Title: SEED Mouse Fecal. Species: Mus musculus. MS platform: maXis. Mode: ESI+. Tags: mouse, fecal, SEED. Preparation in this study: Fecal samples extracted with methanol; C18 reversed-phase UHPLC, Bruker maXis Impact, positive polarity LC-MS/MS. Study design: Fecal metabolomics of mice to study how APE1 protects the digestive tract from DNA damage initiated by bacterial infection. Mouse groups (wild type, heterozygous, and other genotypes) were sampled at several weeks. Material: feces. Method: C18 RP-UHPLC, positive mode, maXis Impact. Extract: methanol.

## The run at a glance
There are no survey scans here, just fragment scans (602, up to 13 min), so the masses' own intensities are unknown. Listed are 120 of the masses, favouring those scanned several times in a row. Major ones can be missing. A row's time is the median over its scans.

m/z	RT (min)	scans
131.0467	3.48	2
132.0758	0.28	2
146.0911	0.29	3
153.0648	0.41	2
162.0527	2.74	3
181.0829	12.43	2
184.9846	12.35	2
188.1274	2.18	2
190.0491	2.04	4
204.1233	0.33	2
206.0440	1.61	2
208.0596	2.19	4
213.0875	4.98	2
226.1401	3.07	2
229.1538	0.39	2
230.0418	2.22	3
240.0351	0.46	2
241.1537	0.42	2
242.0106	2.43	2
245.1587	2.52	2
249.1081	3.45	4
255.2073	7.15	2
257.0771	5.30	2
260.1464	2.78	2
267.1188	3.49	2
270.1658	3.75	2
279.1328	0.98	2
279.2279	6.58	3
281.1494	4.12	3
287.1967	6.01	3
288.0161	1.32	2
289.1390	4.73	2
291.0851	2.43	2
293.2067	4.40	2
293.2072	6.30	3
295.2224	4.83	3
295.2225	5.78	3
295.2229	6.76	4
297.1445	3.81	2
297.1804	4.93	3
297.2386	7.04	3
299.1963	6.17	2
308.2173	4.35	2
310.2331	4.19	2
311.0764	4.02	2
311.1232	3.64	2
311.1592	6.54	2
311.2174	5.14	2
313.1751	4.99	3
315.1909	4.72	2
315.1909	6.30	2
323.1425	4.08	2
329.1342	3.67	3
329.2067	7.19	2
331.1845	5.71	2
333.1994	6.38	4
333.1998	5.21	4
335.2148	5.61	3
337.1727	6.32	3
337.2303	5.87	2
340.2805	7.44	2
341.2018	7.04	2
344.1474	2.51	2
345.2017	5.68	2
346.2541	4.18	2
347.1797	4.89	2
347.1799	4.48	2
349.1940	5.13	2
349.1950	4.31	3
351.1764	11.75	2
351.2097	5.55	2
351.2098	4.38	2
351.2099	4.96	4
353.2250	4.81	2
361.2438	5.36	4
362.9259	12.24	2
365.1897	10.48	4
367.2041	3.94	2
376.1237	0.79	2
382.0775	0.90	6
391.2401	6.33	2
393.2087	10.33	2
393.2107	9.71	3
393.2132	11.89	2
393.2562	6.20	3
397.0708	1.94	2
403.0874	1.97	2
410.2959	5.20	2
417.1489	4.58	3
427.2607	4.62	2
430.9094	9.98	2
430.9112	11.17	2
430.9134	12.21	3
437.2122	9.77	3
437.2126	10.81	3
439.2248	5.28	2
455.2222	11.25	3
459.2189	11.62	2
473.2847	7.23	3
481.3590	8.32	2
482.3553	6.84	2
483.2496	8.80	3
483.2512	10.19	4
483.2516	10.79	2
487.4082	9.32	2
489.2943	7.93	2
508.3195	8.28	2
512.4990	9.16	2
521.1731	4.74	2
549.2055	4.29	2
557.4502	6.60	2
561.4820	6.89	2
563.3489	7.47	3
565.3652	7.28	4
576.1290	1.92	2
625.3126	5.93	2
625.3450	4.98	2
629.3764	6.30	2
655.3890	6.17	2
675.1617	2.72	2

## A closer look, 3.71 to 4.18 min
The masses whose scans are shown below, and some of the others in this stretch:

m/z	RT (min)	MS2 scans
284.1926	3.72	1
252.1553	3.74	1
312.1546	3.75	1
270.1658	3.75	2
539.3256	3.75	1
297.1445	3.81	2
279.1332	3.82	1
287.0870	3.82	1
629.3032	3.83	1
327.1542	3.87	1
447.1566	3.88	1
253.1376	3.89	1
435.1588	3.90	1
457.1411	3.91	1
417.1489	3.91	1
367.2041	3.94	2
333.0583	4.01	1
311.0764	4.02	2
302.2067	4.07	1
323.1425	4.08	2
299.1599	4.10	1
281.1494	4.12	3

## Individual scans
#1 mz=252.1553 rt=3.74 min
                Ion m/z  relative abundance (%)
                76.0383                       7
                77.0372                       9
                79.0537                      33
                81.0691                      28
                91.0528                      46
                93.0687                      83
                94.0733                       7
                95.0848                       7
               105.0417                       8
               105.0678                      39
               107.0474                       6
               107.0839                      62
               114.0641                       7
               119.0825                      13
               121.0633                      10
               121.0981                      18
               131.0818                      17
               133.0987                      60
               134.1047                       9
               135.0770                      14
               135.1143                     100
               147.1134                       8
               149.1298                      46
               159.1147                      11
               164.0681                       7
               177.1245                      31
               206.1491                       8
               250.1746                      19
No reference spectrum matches. Tentative formulas, best first: C9H22N3O5+, score 0.15. Neutral losses: C2H5NO2 to 177.1245. Small ions: 76.0383 C2H6NO2+.

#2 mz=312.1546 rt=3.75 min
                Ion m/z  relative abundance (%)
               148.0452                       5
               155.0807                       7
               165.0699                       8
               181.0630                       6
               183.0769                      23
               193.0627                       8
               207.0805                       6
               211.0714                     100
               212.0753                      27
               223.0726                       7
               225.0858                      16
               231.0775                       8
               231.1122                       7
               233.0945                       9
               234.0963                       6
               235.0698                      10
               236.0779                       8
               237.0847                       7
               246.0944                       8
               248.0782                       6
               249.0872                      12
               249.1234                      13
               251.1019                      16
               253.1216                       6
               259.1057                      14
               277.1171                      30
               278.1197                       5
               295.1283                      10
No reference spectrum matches. Tentative formulas, best first: C14H22N3O5+, score 0.67. The first would be C14H21N3O5 as [M+H]+. Under C14H22N3O5+: peaks explained: 295.1283 C14H19N2O5+, 277.1171 C14H17N2O4+, 259.1057 C14H15N2O3+, 251.1019 C12H15N2O4+, 249.1234 C13H17N2O3+, 249.0872 C12H13N2O4+, 237.0847 C11H13N2O4+, 235.0698 C11H11N2O4+, 233.0945 C12H13N2O3+, 231.1122 C13H15N2O2+, 231.0775 C12H11N2O3+, 225.0858 C10H13N2O4+, 223.0726 C10H11N2O4+, 211.0714 C9H11N2O4+, 183.0769 C8H11N2O3+, 165.0699 C13H9+, 155.0807 C7H11N2O2+. Neutral losses: NH3 to 295.1283, H2O + NH3 to 277.1171.

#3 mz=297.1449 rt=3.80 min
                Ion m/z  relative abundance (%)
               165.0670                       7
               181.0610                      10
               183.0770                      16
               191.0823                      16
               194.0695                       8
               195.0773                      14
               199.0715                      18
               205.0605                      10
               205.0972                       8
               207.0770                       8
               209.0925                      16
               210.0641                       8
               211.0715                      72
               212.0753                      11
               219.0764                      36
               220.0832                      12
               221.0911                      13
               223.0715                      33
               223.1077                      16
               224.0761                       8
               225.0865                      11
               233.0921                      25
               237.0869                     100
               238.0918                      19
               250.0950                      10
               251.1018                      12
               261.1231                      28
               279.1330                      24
Tentative composition C19H21O3+. A better scan would help confirm this. Some main peaks are unassigned, so the spectrum may be mixed.

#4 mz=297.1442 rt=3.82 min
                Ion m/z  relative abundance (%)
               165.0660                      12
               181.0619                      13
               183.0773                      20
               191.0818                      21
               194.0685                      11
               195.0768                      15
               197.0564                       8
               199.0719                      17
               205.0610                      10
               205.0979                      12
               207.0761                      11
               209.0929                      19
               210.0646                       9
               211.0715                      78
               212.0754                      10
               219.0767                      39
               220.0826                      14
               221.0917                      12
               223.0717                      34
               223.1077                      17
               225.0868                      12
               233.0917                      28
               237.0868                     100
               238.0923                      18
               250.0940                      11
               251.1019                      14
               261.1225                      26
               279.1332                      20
Tentative composition C14H21N2O5+. This spectrum alone may not be enough to confirm it.
Annotated peaks: m/z 279.1332 C14H19N2O4+ (H2O lost); m/z 261.1225 C14H17N2O3+ (2 H2O lost); m/z 251.1019 C12H15N2O4+ (C2H6O lost); m/z 237.0868 C11H13N2O4+ (C3H8O lost); m/z 233.0917 C12H13N2O3+; m/z 225.0868 C10H13N2O4+ (C4H8O lost); m/z 223.1077 C11H15N2O3+ (C3H6O2 lost); m/z 223.0717 C10H11N2O4+ (C4H10O lost); m/z 221.0917 C11H13N2O3+ (C3H8O2 lost); m/z 219.0767 C11H11N2O3+; m/z 211.0715 C9H11N2O4+ (C5H10O lost); m/z 209.0929 C10H13N2O3+ (C4H8O2 lost); m/z 207.0761 C10H11N2O3+ (C4H10O2 lost); m/z 205.0979 C11H13N2O2+ (C3H8O3 lost); m/z 199.0719 C8H11N2O4+ (C6H10O lost); m/z 197.0564 C8H9N2O4+; m/z 195.0768 C9H11N2O3+; m/z 191.0818 C10H11N2O2+; m/z 183.0773 C8H11N2O3+; m/z 181.0619 C8H9N2O3+; m/z 165.0660 C8H9N2O2+

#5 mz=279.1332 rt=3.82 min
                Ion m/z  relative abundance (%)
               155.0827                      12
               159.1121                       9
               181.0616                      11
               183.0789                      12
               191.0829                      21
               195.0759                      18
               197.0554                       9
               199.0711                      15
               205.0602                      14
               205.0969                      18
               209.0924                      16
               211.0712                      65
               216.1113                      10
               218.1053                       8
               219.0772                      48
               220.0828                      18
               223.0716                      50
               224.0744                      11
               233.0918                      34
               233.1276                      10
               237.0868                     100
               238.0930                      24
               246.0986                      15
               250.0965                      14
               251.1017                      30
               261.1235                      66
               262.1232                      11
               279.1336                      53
Level 4: C14H19N2O4+.
Annotated peaks: m/z 279.1336 C14H19N2O4+ precursor; m/z 261.1235 C14H17N2O3+ (H2O lost); m/z 251.1017 C12H15N2O4+ (C2H4 lost); m/z 237.0868 C11H13N2O4+ (C3H6 lost); m/z 233.1276 C13H17N2O2+ (CH2O2 lost); m/z 233.0918 C12H13N2O3+ (C2H6O lost); m/z 223.0716 C10H11N2O4+ (C4H8 lost); m/z 219.0772 C11H11N2O3+ (C3H8O lost); m/z 211.0712 C9H11N2O4+ (C5H8 lost); m/z 209.0924 C10H13N2O3+ (C4H6O lost); m/z 205.0969 C11H13N2O2+ (C3H6O2 lost); m/z 205.0602 C10H9N2O3+ (C4H10O lost); m/z 199.0711 C8H11N2O4+ (C6H8 lost); m/z 197.0554 C8H9N2O4+ (C6H10 lost); m/z 195.0759 C9H11N2O3+ (C5H8O lost); m/z 191.0829 C10H11N2O2+ (C4H8O2 lost); m/z 183.0789 C13H11O+; m/z 181.0616 C8H9N2O3+ (C6H10O lost); m/z 159.1121 C7H15N2O2+; m/z 155.0827 C7H11N2O2+

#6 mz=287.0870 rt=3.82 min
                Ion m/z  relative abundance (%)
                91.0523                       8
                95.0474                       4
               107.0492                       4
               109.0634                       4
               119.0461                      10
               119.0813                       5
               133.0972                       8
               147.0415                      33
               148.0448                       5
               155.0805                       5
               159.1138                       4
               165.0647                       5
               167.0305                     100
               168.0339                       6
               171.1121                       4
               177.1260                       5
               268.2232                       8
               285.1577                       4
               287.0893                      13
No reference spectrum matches. Tentative formulas, best first: C11H15N2O7+, score 0.39.

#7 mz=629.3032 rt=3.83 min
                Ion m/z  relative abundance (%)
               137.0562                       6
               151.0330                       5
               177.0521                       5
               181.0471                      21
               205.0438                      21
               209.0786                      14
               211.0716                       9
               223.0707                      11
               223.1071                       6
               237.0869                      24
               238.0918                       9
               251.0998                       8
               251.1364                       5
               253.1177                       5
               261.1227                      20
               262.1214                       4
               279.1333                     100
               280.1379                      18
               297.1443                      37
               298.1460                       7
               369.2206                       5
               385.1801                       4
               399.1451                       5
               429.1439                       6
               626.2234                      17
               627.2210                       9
Tentative composition C38H45O8+. A better scan would help confirm this. Some main peaks are unassigned, so the spectrum may be mixed.

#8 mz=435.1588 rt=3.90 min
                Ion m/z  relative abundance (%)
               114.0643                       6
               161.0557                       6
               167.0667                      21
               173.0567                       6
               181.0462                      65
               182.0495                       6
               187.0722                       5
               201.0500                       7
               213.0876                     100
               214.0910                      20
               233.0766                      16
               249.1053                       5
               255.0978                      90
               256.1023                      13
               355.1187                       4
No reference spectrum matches. Tentative formulas, best first: C21H27N2O6S+, score 0.22. Neutral losses: C6H12O6 to 255.0978.

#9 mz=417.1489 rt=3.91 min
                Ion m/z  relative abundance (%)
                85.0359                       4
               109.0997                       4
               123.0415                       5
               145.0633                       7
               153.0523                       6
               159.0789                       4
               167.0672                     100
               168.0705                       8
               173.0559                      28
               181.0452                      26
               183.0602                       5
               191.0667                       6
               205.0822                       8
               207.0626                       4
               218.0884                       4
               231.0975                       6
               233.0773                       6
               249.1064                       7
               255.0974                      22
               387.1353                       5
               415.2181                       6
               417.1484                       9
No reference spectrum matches. Tentative formulas, best first: C15H26N2NaO10+, score 0.10. Neutral losses: C6H10O5 to 255.0974.

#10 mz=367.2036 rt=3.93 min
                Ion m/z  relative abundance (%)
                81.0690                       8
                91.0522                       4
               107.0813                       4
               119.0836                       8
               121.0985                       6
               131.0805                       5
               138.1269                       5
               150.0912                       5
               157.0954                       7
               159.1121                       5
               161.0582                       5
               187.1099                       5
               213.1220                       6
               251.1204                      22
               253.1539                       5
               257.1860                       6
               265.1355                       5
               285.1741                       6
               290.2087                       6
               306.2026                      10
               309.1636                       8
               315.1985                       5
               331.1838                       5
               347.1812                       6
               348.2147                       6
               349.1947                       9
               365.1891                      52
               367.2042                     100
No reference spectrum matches. Tentative formulas, best first: C19H31N2O3S+, score 0.14. Neutral losses: H2O to 349.1947, 2 H2O to 331.1838.

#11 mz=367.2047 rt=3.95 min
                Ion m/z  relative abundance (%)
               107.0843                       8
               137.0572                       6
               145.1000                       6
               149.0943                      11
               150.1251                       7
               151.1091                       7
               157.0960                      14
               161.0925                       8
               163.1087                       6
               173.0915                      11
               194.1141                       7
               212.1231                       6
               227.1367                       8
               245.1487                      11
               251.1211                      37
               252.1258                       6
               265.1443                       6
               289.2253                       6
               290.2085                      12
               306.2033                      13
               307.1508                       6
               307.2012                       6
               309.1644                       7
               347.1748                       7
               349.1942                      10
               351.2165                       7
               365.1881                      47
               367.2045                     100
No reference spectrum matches. Tentative formulas, best first: C19H31N2O3S+, score 0.34. Neutral losses: H2O to 349.1942.

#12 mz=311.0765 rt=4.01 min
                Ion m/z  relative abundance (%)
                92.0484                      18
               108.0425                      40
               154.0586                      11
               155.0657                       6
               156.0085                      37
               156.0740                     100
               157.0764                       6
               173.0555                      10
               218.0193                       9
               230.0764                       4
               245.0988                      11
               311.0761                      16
Likely Sulfadimethoxine, COc1cc(NS(=O)(=O)c2ccc(N)cc2)nc(OC)n1 (C12H14N4O4S, [M+H]+). Some main peaks are unassigned, so the spectrum may be mixed.

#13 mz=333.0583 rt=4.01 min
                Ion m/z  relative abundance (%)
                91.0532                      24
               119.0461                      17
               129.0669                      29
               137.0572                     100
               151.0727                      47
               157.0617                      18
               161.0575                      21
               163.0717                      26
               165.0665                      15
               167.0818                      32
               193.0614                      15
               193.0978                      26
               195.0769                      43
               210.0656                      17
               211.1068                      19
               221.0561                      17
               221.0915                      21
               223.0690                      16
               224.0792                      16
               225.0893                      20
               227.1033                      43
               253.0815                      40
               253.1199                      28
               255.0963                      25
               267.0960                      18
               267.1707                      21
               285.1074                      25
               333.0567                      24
Comes out with scan 12, and together they fit one molecule, C12H14N4O4S, as [M+H]+ there and [M+Na]+ here. From this scan alone: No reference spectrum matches. Tentative formulas, best first: C12H17N2O5S2+, score 0.10.

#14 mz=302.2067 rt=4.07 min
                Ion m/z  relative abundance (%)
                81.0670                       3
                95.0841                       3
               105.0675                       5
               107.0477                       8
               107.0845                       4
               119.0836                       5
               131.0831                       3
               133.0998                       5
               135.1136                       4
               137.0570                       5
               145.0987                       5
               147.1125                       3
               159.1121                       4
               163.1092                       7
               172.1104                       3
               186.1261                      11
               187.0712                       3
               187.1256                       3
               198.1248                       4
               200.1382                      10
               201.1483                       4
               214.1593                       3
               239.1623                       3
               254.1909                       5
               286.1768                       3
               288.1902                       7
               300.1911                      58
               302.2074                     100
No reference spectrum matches. Tentative formulas, best first: C14H28N3O4+, score 0.70. The first would be C14H27N3O4 as [M+H]+. Under C14H28N3O4+: fragment formulas: 288.1902 C13H26N3O4+, 286.1768 C13H24N3O4+, 201.1483 C11H21O3+, 200.1382 C9H18N3O2+, 198.1248 C9H16N3O2+, 187.0712 C7H11N2O4+, 186.1261 C13H16N+, 172.1104 C12H14N+, 163.1092 C6H15N2O3+, 159.1121 C7H15N2O2+, 147.1125 C6H15N2O2+, 145.0987 C6H13N2O2+, 137.0570 C3H9N2O4+, 135.1136 C5H15N2O2+, 133.0998 C10H13+, 131.0831 C5H11N2O2+, 107.0845 C8H11+, 105.0675 C3H9N2O2+, 95.0841 C7H11+.

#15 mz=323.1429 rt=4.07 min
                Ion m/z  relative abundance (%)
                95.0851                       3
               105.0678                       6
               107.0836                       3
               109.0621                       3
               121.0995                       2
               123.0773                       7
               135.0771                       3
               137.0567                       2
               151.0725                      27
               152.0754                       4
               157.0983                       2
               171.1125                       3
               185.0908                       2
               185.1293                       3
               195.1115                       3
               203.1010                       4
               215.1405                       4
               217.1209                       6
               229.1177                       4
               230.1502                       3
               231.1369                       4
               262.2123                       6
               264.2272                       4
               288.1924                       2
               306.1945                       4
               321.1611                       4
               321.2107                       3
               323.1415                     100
Tentative composition C19H19N2O3+. A better scan would help confirm this.

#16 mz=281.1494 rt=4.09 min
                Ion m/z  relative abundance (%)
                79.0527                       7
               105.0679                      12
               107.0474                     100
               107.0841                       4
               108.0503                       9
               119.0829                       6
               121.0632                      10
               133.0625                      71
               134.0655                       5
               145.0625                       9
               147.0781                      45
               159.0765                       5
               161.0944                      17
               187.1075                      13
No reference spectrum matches. Tentative formulas, best first: C14H21N2O4+, score 0.38.

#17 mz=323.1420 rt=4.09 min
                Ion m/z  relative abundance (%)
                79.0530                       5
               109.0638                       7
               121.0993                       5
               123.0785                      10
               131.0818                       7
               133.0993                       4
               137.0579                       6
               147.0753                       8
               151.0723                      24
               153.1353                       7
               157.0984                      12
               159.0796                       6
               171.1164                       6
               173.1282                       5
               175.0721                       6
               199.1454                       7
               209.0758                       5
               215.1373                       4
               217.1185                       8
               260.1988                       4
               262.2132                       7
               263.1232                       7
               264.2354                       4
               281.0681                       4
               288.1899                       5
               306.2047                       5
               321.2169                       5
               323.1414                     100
Tentative composition C19H19N2O3+. A better scan would help confirm this.

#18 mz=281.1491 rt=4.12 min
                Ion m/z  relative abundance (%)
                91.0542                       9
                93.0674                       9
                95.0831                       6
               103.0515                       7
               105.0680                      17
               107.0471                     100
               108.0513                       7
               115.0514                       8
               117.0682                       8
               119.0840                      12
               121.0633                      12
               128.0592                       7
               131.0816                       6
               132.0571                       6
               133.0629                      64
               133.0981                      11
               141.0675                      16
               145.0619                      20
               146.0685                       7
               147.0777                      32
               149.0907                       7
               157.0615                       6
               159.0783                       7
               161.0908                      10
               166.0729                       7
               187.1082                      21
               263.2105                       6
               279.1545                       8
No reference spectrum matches. No formula scored well. Small ions: 161.0908 C6H13N2O3+, 149.0907 C5H13N2O3+.

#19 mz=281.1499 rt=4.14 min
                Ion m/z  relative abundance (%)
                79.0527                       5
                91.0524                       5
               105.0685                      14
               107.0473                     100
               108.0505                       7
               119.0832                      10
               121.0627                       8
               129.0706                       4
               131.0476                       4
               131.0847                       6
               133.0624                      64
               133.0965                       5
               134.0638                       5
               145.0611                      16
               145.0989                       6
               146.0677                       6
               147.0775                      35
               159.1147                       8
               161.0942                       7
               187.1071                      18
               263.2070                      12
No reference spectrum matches. Tentative formulas, best first: C14H21N2O4+, score 0.33.

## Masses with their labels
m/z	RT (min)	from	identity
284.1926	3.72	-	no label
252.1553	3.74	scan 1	no label
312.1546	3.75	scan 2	no label
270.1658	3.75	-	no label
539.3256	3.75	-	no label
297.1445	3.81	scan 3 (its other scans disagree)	tentatively C19H21O3+ (the spectrum may be mixed)
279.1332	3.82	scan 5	C14H19N2O4+
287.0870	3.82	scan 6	no label
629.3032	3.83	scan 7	tentatively C38H45O8+ (the spectrum may be mixed)
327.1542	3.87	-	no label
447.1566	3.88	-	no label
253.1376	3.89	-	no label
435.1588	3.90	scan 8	no label
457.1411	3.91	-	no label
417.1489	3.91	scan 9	no label
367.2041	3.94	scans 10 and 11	no label
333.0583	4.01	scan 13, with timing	probably [M+Na]+ of the molecule that gives 311.0764 (likely Sulfadimethoxine), often an added standard
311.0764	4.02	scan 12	likely Sulfadimethoxine, C12H14N4O4S [M+H]+ (the spectrum may be mixed), often an added standard
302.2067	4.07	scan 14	no label
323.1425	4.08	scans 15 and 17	tentatively C19H19N2O3+
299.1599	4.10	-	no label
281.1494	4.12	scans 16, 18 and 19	no label

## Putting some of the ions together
- At 4.02 min, 2 masses probably come from one molecule, likely Sulfadimethoxine (C12H14N4O4S), often an added standard: 311.0764 [M+H]+ and 333.0583 [M+Na]+.